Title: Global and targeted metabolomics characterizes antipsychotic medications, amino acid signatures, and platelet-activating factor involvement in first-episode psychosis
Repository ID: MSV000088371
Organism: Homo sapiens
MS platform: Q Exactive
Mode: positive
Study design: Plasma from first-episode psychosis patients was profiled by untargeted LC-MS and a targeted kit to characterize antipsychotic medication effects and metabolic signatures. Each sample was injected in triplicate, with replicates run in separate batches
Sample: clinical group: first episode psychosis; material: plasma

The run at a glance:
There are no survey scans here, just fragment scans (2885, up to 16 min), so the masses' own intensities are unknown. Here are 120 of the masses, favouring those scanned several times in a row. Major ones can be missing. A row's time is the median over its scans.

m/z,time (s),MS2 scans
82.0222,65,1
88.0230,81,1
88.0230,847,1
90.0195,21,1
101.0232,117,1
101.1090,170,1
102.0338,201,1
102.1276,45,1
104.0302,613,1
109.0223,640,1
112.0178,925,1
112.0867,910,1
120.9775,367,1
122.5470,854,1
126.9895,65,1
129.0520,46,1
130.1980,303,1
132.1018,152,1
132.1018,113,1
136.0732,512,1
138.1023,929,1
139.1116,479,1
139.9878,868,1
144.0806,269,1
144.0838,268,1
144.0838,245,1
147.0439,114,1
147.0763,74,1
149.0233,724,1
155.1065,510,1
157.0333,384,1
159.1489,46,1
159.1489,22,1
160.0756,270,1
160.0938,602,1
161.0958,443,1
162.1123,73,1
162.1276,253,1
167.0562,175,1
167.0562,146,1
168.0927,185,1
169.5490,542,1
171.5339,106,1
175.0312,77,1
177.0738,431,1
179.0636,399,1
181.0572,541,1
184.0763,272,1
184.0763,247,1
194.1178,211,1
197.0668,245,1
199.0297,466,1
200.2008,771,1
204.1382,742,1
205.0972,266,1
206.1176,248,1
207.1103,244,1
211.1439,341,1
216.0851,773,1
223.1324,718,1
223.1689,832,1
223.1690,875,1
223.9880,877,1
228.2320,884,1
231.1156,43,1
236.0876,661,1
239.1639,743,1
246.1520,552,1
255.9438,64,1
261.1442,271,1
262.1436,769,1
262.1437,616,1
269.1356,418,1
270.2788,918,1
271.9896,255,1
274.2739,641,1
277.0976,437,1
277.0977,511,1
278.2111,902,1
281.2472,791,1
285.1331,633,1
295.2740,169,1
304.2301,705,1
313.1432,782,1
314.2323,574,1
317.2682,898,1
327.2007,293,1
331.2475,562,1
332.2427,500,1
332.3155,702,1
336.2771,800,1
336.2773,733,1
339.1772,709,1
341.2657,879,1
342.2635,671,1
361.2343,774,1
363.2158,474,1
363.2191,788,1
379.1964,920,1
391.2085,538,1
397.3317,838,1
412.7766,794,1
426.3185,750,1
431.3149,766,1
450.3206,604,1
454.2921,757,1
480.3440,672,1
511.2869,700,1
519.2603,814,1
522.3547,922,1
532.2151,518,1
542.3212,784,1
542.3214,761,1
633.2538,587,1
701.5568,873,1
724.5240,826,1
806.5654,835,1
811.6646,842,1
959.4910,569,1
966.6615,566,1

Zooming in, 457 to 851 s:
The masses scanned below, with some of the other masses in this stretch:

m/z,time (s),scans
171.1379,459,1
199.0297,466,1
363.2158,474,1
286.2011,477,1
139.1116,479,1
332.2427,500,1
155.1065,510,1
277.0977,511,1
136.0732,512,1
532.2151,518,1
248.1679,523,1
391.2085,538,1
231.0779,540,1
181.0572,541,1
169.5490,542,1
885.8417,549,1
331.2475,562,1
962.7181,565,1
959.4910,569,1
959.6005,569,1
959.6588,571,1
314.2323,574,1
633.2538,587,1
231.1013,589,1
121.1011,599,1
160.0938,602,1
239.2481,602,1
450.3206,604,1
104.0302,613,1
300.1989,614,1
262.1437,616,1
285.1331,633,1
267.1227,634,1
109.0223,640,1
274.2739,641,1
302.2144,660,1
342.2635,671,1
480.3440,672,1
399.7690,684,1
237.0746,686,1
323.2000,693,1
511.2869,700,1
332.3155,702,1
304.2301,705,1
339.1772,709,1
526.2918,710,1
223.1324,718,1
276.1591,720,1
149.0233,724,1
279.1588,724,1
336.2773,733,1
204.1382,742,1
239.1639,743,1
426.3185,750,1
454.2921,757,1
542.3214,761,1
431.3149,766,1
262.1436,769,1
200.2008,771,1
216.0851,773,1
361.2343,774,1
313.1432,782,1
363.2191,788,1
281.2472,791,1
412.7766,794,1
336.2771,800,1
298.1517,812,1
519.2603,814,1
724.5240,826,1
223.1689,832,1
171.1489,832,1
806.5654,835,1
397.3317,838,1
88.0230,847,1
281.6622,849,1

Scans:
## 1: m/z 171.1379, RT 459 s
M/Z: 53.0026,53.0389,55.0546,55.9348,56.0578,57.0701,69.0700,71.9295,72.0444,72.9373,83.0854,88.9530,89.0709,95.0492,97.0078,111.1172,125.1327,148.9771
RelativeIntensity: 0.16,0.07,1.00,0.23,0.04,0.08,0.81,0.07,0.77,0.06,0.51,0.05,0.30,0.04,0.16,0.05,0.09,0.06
Likely formula C10H18O2 ([M+H]+, ion C10H19O2+).
Chance of each structure for C10H18O2 [M+H]+:
- non-8-enyl formate, C=CCCCCCCCOC=O, p=0.06
- 2,6-dimethylhept-5-enyl formate, CC(C)=CCCC(C)COC=O, p=0.06
- something else, p=0.88
Peak formulas, by exact mass:
- 125.1327 C9H17+ (loss of CH2O2)
- 111.1172 C8H15+ (loss of C2H4O2)
- 83.0854 C6H11+ (loss of C4H8O2)
- 69.0700 C5H9+
- 57.0701 C4H9+
- 55.0546 C4H7+
- 53.0389 C4H5+
- 53.0026 C3HO+

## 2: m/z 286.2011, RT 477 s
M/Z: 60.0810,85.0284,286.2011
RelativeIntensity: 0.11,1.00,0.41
Ion formula C15H28NO4+; adduct and structure open. Class: Fatty Acyls.
Peak formulas, by exact mass:
- 286.2011 C15H28NO4+ (precursor)
- 85.0284 C4H5O2+
- 60.0810 C3H10N+

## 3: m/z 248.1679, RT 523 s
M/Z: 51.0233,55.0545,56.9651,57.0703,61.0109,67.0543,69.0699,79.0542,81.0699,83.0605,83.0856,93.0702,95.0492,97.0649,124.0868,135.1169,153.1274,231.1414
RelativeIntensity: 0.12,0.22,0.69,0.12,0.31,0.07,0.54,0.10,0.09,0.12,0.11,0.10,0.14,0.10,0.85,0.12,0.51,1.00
Ion formula C12H26NO2S+; adduct and structure open.
Peak formulas, by exact mass:
- 231.1414 C12H23O2S+ (loss of NH3)
- 153.1274 C10H17O+
- 135.1169 C10H15+
- 97.0649 C6H9O+
- 95.0492 C6H7O+
- 93.0702 C7H9+
- 83.0856 C6H11+
- 81.0699 C6H9+
- 79.0542 C6H7+
- 69.0699 C5H9+
- 67.0543 C5H7+
- 61.0109 C2H5S+
- 57.0703 C4H9+
- 55.0545 C4H7+
- 51.0233 C4H3+

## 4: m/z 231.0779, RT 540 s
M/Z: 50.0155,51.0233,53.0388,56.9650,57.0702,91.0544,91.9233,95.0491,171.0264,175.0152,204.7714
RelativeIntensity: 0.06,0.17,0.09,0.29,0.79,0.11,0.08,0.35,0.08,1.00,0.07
Likely formula C10H15O4P ([M+H]+, ion C10H16O4P+). Class: Organic phosphoric acids and derivatives.
Chance of each structure for C10H15O4P [M+H]+:
- (4-tert-butylphenyl) dihydrogen phosphate, CC(C)(C)c1ccc(OP(=O)(O)O)cc1, p=0.07
- (2-tert-butylphenyl) dihydrogen phosphate, CC(C)(C)c1ccccc1OP(=O)(O)O, p=0.04
- something else, p=0.89
Peak formulas, by exact mass:
- 175.0152 C6H8O4P+ (loss of C4H8)
- 95.0491 C6H7O+
- 91.0544 C7H7+
- 57.0702 C4H9+
- 53.0388 C4H5+
- 51.0233 C4H3+

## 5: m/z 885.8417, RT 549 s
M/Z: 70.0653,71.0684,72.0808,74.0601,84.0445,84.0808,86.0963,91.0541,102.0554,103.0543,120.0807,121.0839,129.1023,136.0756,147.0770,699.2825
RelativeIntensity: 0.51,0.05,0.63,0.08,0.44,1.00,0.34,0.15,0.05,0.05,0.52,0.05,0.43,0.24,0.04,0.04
Low-mass fragments fit 136.0756 C8H10NO+, 129.1023 C6H13N2O+, 120.0807 C8H10N+, 103.0543 C8H7+, 91.0541 C7H7+, 86.0963 C5H12N+, 84.0808 C5H10N+, 84.0445 C4H6NO+, 74.0601 C3H8NO+, 72.0808 C4H10N+, 70.0653 C4H8N+. Possible markers: 136.0756 (tyrosine immonium), 120.0807 (phenylalanine immonium), 86.0963 (leucine or isoleucine immonium). Formula: undetermined. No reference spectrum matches.

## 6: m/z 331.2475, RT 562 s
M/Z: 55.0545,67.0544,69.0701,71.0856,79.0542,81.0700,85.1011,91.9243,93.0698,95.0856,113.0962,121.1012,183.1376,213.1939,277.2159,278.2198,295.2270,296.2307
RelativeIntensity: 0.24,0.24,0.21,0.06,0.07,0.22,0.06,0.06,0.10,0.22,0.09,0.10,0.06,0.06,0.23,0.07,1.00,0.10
Likely formula C18H34O5 ([M+H]+, ion C18H35O5+).
Peak formulas, by exact mass:
- 295.2270 C18H31O3+ (loss of 2 H2O)
- 277.2159 C18H29O2+ (loss of 3 H2O)
- 183.1376 C11H19O2+
- 121.1012 C9H13+
- 113.0962 C7H13O+
- 95.0856 C7H11+
- 93.0698 C7H9+
- 85.1011 C6H13+
- 81.0700 C6H9+
- 79.0542 C6H7+
- 71.0856 C5H11+
- 69.0701 C5H9+
- 67.0544 C5H7+
- 55.0545 C4H7+

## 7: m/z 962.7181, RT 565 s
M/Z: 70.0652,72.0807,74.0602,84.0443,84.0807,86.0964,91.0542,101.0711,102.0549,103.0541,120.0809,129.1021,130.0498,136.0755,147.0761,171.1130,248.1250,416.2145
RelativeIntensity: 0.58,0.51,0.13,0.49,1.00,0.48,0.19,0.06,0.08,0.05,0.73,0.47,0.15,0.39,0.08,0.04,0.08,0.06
Low-mass fragments fit 147.0761 C5H11N2O3+, 136.0755 C8H10NO+, 130.0498 C5H8NO3+, 129.1021 C6H13N2O+, 120.0809 C8H10N+, 103.0541 C8H7+, 102.0549 C4H8NO2+, 101.0711 C4H9N2O+, 91.0542 C7H7+, 86.0964 C5H12N+, 84.0807 C5H10N+, 84.0443 C4H6NO+, 74.0602 C3H8NO+, 72.0807 C4H10N+, 70.0652 C4H8N+. Possible markers: 136.0755 (tyrosine immonium), 120.0809 (phenylalanine immonium), 91.0542 (benzyl or tropylium). Formula: undetermined. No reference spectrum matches.

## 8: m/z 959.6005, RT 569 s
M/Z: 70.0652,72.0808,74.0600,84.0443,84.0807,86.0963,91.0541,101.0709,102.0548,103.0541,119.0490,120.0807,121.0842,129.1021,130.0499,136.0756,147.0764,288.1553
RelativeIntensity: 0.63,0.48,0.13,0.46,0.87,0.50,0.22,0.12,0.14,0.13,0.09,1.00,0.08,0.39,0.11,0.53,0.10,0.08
Low-mass fragments fit 147.0764 C5H11N2O3+, 136.0756 C8H10NO+, 130.0499 C5H8NO3+, 129.1021 C6H13N2O+, 120.0807 C8H10N+, 103.0541 C8H7+, 102.0548 C4H8NO2+, 101.0709 C4H9N2O+, 91.0541 C7H7+, 86.0963 C5H12N+, 84.0807 C5H10N+, 84.0443 C4H6NO+, 74.0600 C3H8NO+, 72.0808 C4H10N+, 70.0652 C4H8N+. Possible markers: 136.0756 (tyrosine immonium), 120.0807 (phenylalanine immonium), 91.0541 (benzyl or tropylium). Formula: undetermined. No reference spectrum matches.

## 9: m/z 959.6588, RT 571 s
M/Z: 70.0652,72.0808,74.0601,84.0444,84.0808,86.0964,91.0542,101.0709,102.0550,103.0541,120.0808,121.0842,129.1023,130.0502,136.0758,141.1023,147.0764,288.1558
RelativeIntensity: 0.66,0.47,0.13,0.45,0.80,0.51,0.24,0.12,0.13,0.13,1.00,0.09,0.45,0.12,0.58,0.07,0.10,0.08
Low-mass fragments fit 147.0764 C5H11N2O3+, 141.1023 C7H13N2O+, 136.0758 C8H10NO+, 130.0502 C5H8NO3+, 129.1023 C6H13N2O+, 120.0808 C8H10N+, 103.0541 C8H7+, 102.0550 C4H8NO2+, 101.0709 C4H9N2O+, 91.0542 C7H7+, 86.0964 C5H12N+, 84.0808 C5H10N+, 84.0444 C4H6NO+, 74.0601 C3H8NO+, 72.0808 C4H10N+, 70.0652 C4H8N+. Possible markers: 136.0758 (tyrosine immonium), 120.0808 (phenylalanine immonium), 91.0542 (benzyl or tropylium). Formula: undetermined. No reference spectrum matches.

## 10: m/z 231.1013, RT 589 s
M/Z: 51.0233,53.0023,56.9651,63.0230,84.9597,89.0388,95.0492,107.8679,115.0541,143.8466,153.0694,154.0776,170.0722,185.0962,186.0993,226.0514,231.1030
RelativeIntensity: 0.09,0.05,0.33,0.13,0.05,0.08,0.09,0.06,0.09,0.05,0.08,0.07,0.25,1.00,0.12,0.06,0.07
Likely formula C14H14O3 ([M+H]+, ion C14H15O3+). Class: Naphthalenes.
Peak formulas, by exact mass:
- 231.1030 C14H15O3+ (precursor)
- 185.0962 C13H13O+ (loss of CH2O2)
- 170.0722 C12H10O+•
- 153.0694 C12H9+ (loss of C2H6O3)
- 115.0541 C9H7+
- 95.0492 C6H7O+
- 89.0388 C7H5+
- 63.0230 C5H3+
- 53.0023 C3HO+
- 51.0233 C4H3+

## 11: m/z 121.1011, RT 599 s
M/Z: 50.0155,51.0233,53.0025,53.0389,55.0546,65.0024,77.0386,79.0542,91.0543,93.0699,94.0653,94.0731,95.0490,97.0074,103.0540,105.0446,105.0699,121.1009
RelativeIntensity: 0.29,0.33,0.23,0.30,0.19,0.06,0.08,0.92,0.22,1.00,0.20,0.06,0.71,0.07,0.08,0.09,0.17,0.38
Ion formula C9H13+; adduct and structure open.
Chance of each structure for C9H14O [M+H-H2O]+:
- 5-prop-1-en-2-ylcyclohex-2-en-1-ol, C=C(C)C1CC=CC(O)C1, p=0.08
- cyclonona-2,6-dien-1-ol, OC1C=CCCC=CCC1, p=0.05
- 2,6-dimethylhept-5-en-3-yn-2-ol, CC(C)=CC#CC(C)(C)O, p=0.05
- 2-methylocta-3,5,7-trien-2-ol, C=CC=CC=CC(C)(C)O, p=0.05
- nona-3,5,7-trien-2-ol, CC=CC=CC=CC(C)O, p=0.05
- something else, p=0.72
Peak formulas, by exact mass:
- 121.1009 C9H13+ (precursor)
- 105.0699 C8H9+ (loss of CH4)
- 93.0699 C7H9+ (loss of C2H4)
- 91.0543 C7H7+ (loss of C2H6)
- 79.0542 C6H7+ (loss of C3H6)
- 77.0386 C6H5+ (loss of C3H8)
- 55.0546 C4H7+ (loss of C5H6)
- 53.0389 C4H5+ (loss of C5H8)
- 51.0233 C4H3+ (loss of C5H10)
- 50.0155 C4H2+•

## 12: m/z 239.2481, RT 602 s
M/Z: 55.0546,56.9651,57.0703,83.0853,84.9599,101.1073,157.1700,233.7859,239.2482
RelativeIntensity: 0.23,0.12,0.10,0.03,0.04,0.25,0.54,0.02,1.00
Ion formula C15H31N2+; adduct and structure open.
Peak formulas, by exact mass:
- 239.2482 C15H31N2+ (precursor)
- 157.1700 C9H21N2+ (loss of C6H10)
- 101.1073 C5H13N2+
- 83.0853 C6H11+
- 57.0703 C4H9+
- 55.0546 C4H7+

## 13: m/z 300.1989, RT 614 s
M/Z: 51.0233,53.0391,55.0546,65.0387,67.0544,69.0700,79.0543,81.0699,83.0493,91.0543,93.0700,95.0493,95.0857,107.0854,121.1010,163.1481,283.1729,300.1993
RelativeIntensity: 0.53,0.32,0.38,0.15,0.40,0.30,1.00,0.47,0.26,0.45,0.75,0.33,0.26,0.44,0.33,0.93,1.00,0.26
Ion formula C16H30NO2S+; adduct and structure open.
Peak formulas, by exact mass:
- 300.1993 C16H30NO2S+ (precursor)
- 283.1729 C16H27O2S+ (loss of NH3)
- 163.1481 C12H19+
- 121.1010 C9H13+
- 107.0854 C8H11+
- 95.0857 C7H11+
- 95.0493 C6H7O+
- 93.0700 C7H9+
- 91.0543 C7H7+
- 83.0493 C5H7O+
- 81.0699 C6H9+
- 79.0543 C6H7+
- 69.0700 C5H9+
- 67.0544 C5H7+
- 65.0387 C5H5+
- 55.0546 C4H7+
- 53.0391 C4H5+
- 51.0233 C4H3+

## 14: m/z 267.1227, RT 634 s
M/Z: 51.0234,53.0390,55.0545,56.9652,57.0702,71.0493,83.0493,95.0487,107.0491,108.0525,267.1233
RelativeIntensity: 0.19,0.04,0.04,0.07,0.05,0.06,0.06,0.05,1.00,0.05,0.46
Ion formula C14H19O5+; adduct and structure open.
Peak formulas, by exact mass:
- 267.1233 C14H19O5+ (precursor)
- 107.0491 C7H7O+
- 95.0487 C6H7O+
- 83.0493 C5H7O+
- 71.0493 C4H7O+
- 57.0702 C4H9+
- 55.0545 C4H7+
- 53.0390 C4H5+
- 51.0234 C4H3+

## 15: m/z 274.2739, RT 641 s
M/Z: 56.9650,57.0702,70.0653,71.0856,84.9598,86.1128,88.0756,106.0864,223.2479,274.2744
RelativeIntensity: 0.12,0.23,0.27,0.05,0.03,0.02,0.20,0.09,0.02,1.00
Ion formula C16H36NO2+; adduct and structure open.
Chance of each structure:
- Lauryldiethanolamine, CCCCCCCCCCCCN(CCO)CCO as [M+H]+, p=0.32
- 2-[2-ethyldecyl(2-hydroxyethyl)amino]ethanol, CCCCCCCCC(CC)CN(CCO)CCO as [M+H]+, p=0.05
- Palmitic acid, CCCCCCCCCCCCCCCC(=O)O as [M+NH4]+, p=0.04
- something else, p=0.59
Peak formulas, by exact mass:
- 274.2744 C16H36NO2+ (precursor)
- 106.0864 C4H12NO2+
- 88.0756 C4H10NO+
- 71.0856 C5H11+
- 70.0653 C4H8N+
- 57.0702 C4H9+

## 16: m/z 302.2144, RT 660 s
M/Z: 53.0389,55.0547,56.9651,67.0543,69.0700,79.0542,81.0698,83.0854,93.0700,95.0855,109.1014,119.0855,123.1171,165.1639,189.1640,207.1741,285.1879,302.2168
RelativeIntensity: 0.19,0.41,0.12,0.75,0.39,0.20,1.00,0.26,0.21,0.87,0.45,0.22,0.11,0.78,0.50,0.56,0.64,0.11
Tentative composition C16H32NO2S+.
Peak formulas, by exact mass:
- 302.2168 C16H32NO2S+ (precursor)
- 285.1879 C16H29O2S+ (loss of NH3)
- 207.1741 C14H23O+
- 189.1640 C14H21+
- 165.1639 C12H21+
- 123.1171 C9H15+
- 119.0855 C9H11+
- 109.1014 C8H13+
- 95.0855 C7H11+
- 93.0700 C7H9+
- 83.0854 C6H11+
- 81.0698 C6H9+
- 79.0542 C6H7+
- 69.0700 C5H9+
- 67.0543 C5H7+
- 55.0547 C4H7+
- 53.0389 C4H5+

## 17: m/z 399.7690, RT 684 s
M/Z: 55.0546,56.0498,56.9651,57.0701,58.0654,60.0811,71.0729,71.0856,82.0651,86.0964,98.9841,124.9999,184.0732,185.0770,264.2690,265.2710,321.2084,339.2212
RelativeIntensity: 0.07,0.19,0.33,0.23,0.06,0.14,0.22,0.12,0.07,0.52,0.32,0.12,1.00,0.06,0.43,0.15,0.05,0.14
Low-mass fragments fit 86.0964 C5H12N+, 82.0651 C5H8N+, 71.0856 C5H11+, 60.0811 C3H10N+, 58.0654 C3H8N+, 57.0701 C4H9+, 56.0498 C3H6N+, 55.0546 C4H7+. Formula: undetermined. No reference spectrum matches.

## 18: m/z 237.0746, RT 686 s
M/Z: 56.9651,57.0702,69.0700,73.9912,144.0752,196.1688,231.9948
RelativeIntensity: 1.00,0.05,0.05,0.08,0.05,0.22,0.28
Low-mass fragments fit 69.0700 C5H9+, 57.0702 C4H9+. Formula: undetermined. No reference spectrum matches.

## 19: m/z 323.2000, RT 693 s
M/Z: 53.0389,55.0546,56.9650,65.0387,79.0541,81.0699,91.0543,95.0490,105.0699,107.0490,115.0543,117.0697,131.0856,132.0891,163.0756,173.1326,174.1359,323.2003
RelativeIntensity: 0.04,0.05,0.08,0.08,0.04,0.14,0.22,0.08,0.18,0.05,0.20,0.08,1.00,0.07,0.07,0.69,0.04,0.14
Ion formula C22H27O2+; adduct and structure open.
Peak formulas, by exact mass:
- 323.2003 C22H27O2+ (precursor)
- 173.1326 C13H17+
- 163.0756 C10H11O2+
- 131.0856 C10H11+
- 117.0697 C9H9+
- 115.0543 C9H7+
- 107.0490 C7H7O+
- 105.0699 C8H9+
- 95.0490 C6H7O+
- 91.0543 C7H7+
- 81.0699 C6H9+
- 79.0541 C6H7+
- 65.0387 C5H5+
- 55.0546 C4H7+
- 53.0389 C4H5+

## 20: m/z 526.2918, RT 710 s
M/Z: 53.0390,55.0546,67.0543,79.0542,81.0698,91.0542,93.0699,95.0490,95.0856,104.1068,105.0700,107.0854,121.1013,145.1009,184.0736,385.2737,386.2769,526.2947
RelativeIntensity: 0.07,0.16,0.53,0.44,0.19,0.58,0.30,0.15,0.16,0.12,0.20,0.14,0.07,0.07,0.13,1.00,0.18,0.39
Ion formula C27H45NO7P+; adduct and structure open.
Peak formulas, by exact mass:
- 526.2947 C27H45NO7P+ (precursor)
- 385.2737 C25H37O3+
- 184.0736 C5H15NO4P+
- 145.1009 C11H13+
- 121.1013 C9H13+
- 107.0854 C8H11+
- 105.0700 C8H9+
- 104.1068 C5H14NO+
- 95.0856 C7H11+
- 95.0490 C6H7O+
- 93.0699 C7H9+
- 91.0542 C7H7+
- 81.0698 C6H9+
- 79.0542 C6H7+
- 67.0543 C5H7+
- 55.0546 C4H7+
- 53.0390 C4H5+

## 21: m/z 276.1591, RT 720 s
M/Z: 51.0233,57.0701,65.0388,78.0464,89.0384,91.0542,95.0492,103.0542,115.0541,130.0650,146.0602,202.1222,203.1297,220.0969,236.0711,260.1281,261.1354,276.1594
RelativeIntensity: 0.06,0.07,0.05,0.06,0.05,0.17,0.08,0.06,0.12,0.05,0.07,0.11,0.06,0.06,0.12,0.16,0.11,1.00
Likely formula C16H21NO3 ([M+H]+, ion C16H22NO3+).
Peak formulas, by exact mass:
- 276.1594 C16H22NO3+ (precursor)
- 261.1354 C15H19NO3+•
- 260.1281 C15H18NO3+ (loss of CH4)
- 220.0969 C12H14NO3+ (loss of C4H8)
- 203.1297 C13H17NO+•
- 202.1222 C13H16NO+ (loss of C3H6O2)
- 146.0602 C9H8NO+
- 130.0650 C9H8N+
- 115.0541 C9H7+
- 103.0542 C8H7+
- 95.0492 C6H7O+
- 91.0542 C7H7+
- 89.0384 C7H5+
- 78.0464 C6H6+•
- 65.0388 C5H5+
- 57.0701 C4H9+
- 51.0233 C4H3+

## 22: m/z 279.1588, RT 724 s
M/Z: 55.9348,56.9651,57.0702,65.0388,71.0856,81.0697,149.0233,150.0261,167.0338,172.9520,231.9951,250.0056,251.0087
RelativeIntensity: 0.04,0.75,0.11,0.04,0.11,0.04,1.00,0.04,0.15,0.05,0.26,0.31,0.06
Likely formula C16H22O4 ([M+H]+, ion C16H23O4+).
Chance of each structure for C16H22O4 [M+H]+:
- Octyl hydrogen phthalate, CCCCCCCCOC(=O)c1ccccc1C(=O)O, p=0.23
- MEHP, CCCCC(CC)COC(=O)c1ccccc1C(=O)O, p=0.21
- Dibutyl phthalate, CCCCOC(=O)c1ccccc1C(=O)OCCCC, p=0.12
- Diisobutyl phthalate, CC(C)COC(=O)c1ccccc1C(=O)OCC(C)C, p=0.11
- 2-octan-2-yloxycarbonylbenzoic acid, CCCCCCC(C)OC(=O)c1ccccc1C(=O)O, p=0.04
- something else, p=0.29
Peak formulas, by exact mass:
- 167.0338 C8H7O4+
- 149.0233 C8H5O3+
- 81.0697 C6H9+
- 71.0856 C5H11+
- 65.0388 C5H5+
- 57.0702 C4H9+

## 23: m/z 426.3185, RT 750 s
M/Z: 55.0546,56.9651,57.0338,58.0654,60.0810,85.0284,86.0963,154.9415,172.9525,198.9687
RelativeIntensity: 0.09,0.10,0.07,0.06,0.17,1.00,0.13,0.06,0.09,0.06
Low-mass fragments fit 86.0963 C5H12N+, 85.0284 C4H5O2+, 60.0810 C3H10N+, 58.0654 C3H8N+, 57.0338 C3H5O+, 55.0546 C4H7+. Possible markers: 85.0284 (the acylcarnitine marker). Formula: undetermined. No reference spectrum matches.

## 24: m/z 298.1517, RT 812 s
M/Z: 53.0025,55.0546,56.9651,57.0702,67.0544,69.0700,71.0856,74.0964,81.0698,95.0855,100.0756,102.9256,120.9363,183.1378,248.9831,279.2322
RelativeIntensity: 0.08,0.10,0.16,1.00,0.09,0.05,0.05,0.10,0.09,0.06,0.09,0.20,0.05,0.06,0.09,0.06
Low-mass fragments fit 100.0756 C5H10NO+, 95.0855 C7H11+, 81.0698 C6H9+, 74.0964 C4H12N+, 67.0544 C5H7+, 57.0702 C4H9+, 55.0546 C4H7+. Formula: undetermined. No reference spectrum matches.

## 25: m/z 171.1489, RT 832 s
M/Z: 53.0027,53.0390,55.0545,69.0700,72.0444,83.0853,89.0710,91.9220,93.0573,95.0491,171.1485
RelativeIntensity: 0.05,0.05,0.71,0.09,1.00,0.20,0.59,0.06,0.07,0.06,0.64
Likely formula C9H18N2O ([M+H]+, ion C9H19N2O+).
Chance of each structure for C9H18N2O [M+H]+:
- 3-Cyclohexyl-1,1-dimethylurea, CN(C)C(=O)NC1CCCCC1, p=0.30
- something else, p=0.70
Peak formulas, by exact mass:
- 171.1485 C9H19N2O+ (precursor)
- 89.0710 C3H9N2O+ (loss of C6H10)
- 83.0853 C6H11+ (loss of C3H8N2O)
- 72.0444 C3H6NO+ (loss of C6H13N)
- 69.0700 C5H9+
- 55.0545 C4H7+
- 53.0390 C4H5+
- 53.0027 C3HO+

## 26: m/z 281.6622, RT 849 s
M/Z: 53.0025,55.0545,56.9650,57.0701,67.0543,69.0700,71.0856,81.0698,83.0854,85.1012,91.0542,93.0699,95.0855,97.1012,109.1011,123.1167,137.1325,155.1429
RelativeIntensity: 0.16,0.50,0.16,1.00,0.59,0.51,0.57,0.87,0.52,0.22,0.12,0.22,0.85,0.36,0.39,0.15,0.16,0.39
Low-mass fragments fit 81.0698 C6H9+, 71.0856 C5H11+, 69.0700 C5H9+, 67.0543 C5H7+, 57.0701 C4H9+, 55.0545 C4H7+. Formula: undetermined. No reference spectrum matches.

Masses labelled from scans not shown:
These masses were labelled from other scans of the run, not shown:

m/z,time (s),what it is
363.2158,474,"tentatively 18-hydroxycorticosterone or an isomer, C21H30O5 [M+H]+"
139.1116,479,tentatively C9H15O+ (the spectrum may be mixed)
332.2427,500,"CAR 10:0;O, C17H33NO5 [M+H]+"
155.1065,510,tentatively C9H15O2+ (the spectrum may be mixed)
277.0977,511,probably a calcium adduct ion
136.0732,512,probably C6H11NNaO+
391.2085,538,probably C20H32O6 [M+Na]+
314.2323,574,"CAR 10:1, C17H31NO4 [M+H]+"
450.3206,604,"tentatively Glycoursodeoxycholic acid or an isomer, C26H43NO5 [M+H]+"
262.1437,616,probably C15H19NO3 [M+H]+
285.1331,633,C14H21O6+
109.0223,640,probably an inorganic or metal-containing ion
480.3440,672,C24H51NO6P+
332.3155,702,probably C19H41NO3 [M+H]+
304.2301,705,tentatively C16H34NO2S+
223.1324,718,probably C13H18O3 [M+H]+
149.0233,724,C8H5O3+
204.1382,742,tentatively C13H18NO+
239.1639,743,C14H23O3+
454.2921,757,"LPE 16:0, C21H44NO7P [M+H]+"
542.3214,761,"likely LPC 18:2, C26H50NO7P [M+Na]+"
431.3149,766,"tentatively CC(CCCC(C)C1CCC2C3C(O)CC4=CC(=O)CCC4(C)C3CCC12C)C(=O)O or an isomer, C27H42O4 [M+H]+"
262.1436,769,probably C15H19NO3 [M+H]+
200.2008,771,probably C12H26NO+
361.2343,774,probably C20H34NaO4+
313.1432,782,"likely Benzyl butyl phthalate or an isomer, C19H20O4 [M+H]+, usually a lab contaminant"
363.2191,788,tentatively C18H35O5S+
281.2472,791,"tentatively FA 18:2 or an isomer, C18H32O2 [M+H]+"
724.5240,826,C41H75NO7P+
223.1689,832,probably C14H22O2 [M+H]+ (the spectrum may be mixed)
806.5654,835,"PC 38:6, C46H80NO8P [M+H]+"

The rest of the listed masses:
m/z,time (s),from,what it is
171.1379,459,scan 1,probably C10H18O2 [M+H]+
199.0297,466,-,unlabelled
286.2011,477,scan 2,C15H28NO4+
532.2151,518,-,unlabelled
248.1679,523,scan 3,C12H26NO2S+
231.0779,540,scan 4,probably C10H15O4P [M+H]+
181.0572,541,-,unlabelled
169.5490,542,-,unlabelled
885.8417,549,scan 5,unlabelled
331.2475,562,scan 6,probably C18H34O5 [M+H]+
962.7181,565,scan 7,unlabelled
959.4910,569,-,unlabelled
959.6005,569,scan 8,unlabelled
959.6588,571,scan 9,unlabelled
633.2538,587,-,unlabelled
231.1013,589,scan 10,probably C14H14O3 [M+H]+
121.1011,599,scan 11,C9H13+
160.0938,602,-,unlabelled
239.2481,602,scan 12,C15H31N2+
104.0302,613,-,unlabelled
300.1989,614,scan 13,C16H30NO2S+
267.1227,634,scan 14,C14H19O5+
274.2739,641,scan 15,C16H36NO2+
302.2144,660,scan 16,tentatively C16H32NO2S+
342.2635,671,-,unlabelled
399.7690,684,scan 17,unlabelled
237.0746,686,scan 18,unlabelled
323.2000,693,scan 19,C22H27O2+
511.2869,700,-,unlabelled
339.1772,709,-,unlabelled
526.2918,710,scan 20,C27H45NO7P+
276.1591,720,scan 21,probably C16H21NO3 [M+H]+
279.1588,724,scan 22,probably C16H22O4 [M+H]+
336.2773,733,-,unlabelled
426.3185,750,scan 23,unlabelled
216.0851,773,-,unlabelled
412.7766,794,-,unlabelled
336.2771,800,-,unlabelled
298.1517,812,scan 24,unlabelled
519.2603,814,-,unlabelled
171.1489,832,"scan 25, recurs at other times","probably C9H18N2O [M+H]+ (perhaps background, or a peak's tail)"
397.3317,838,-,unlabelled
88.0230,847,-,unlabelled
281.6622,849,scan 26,unlabelled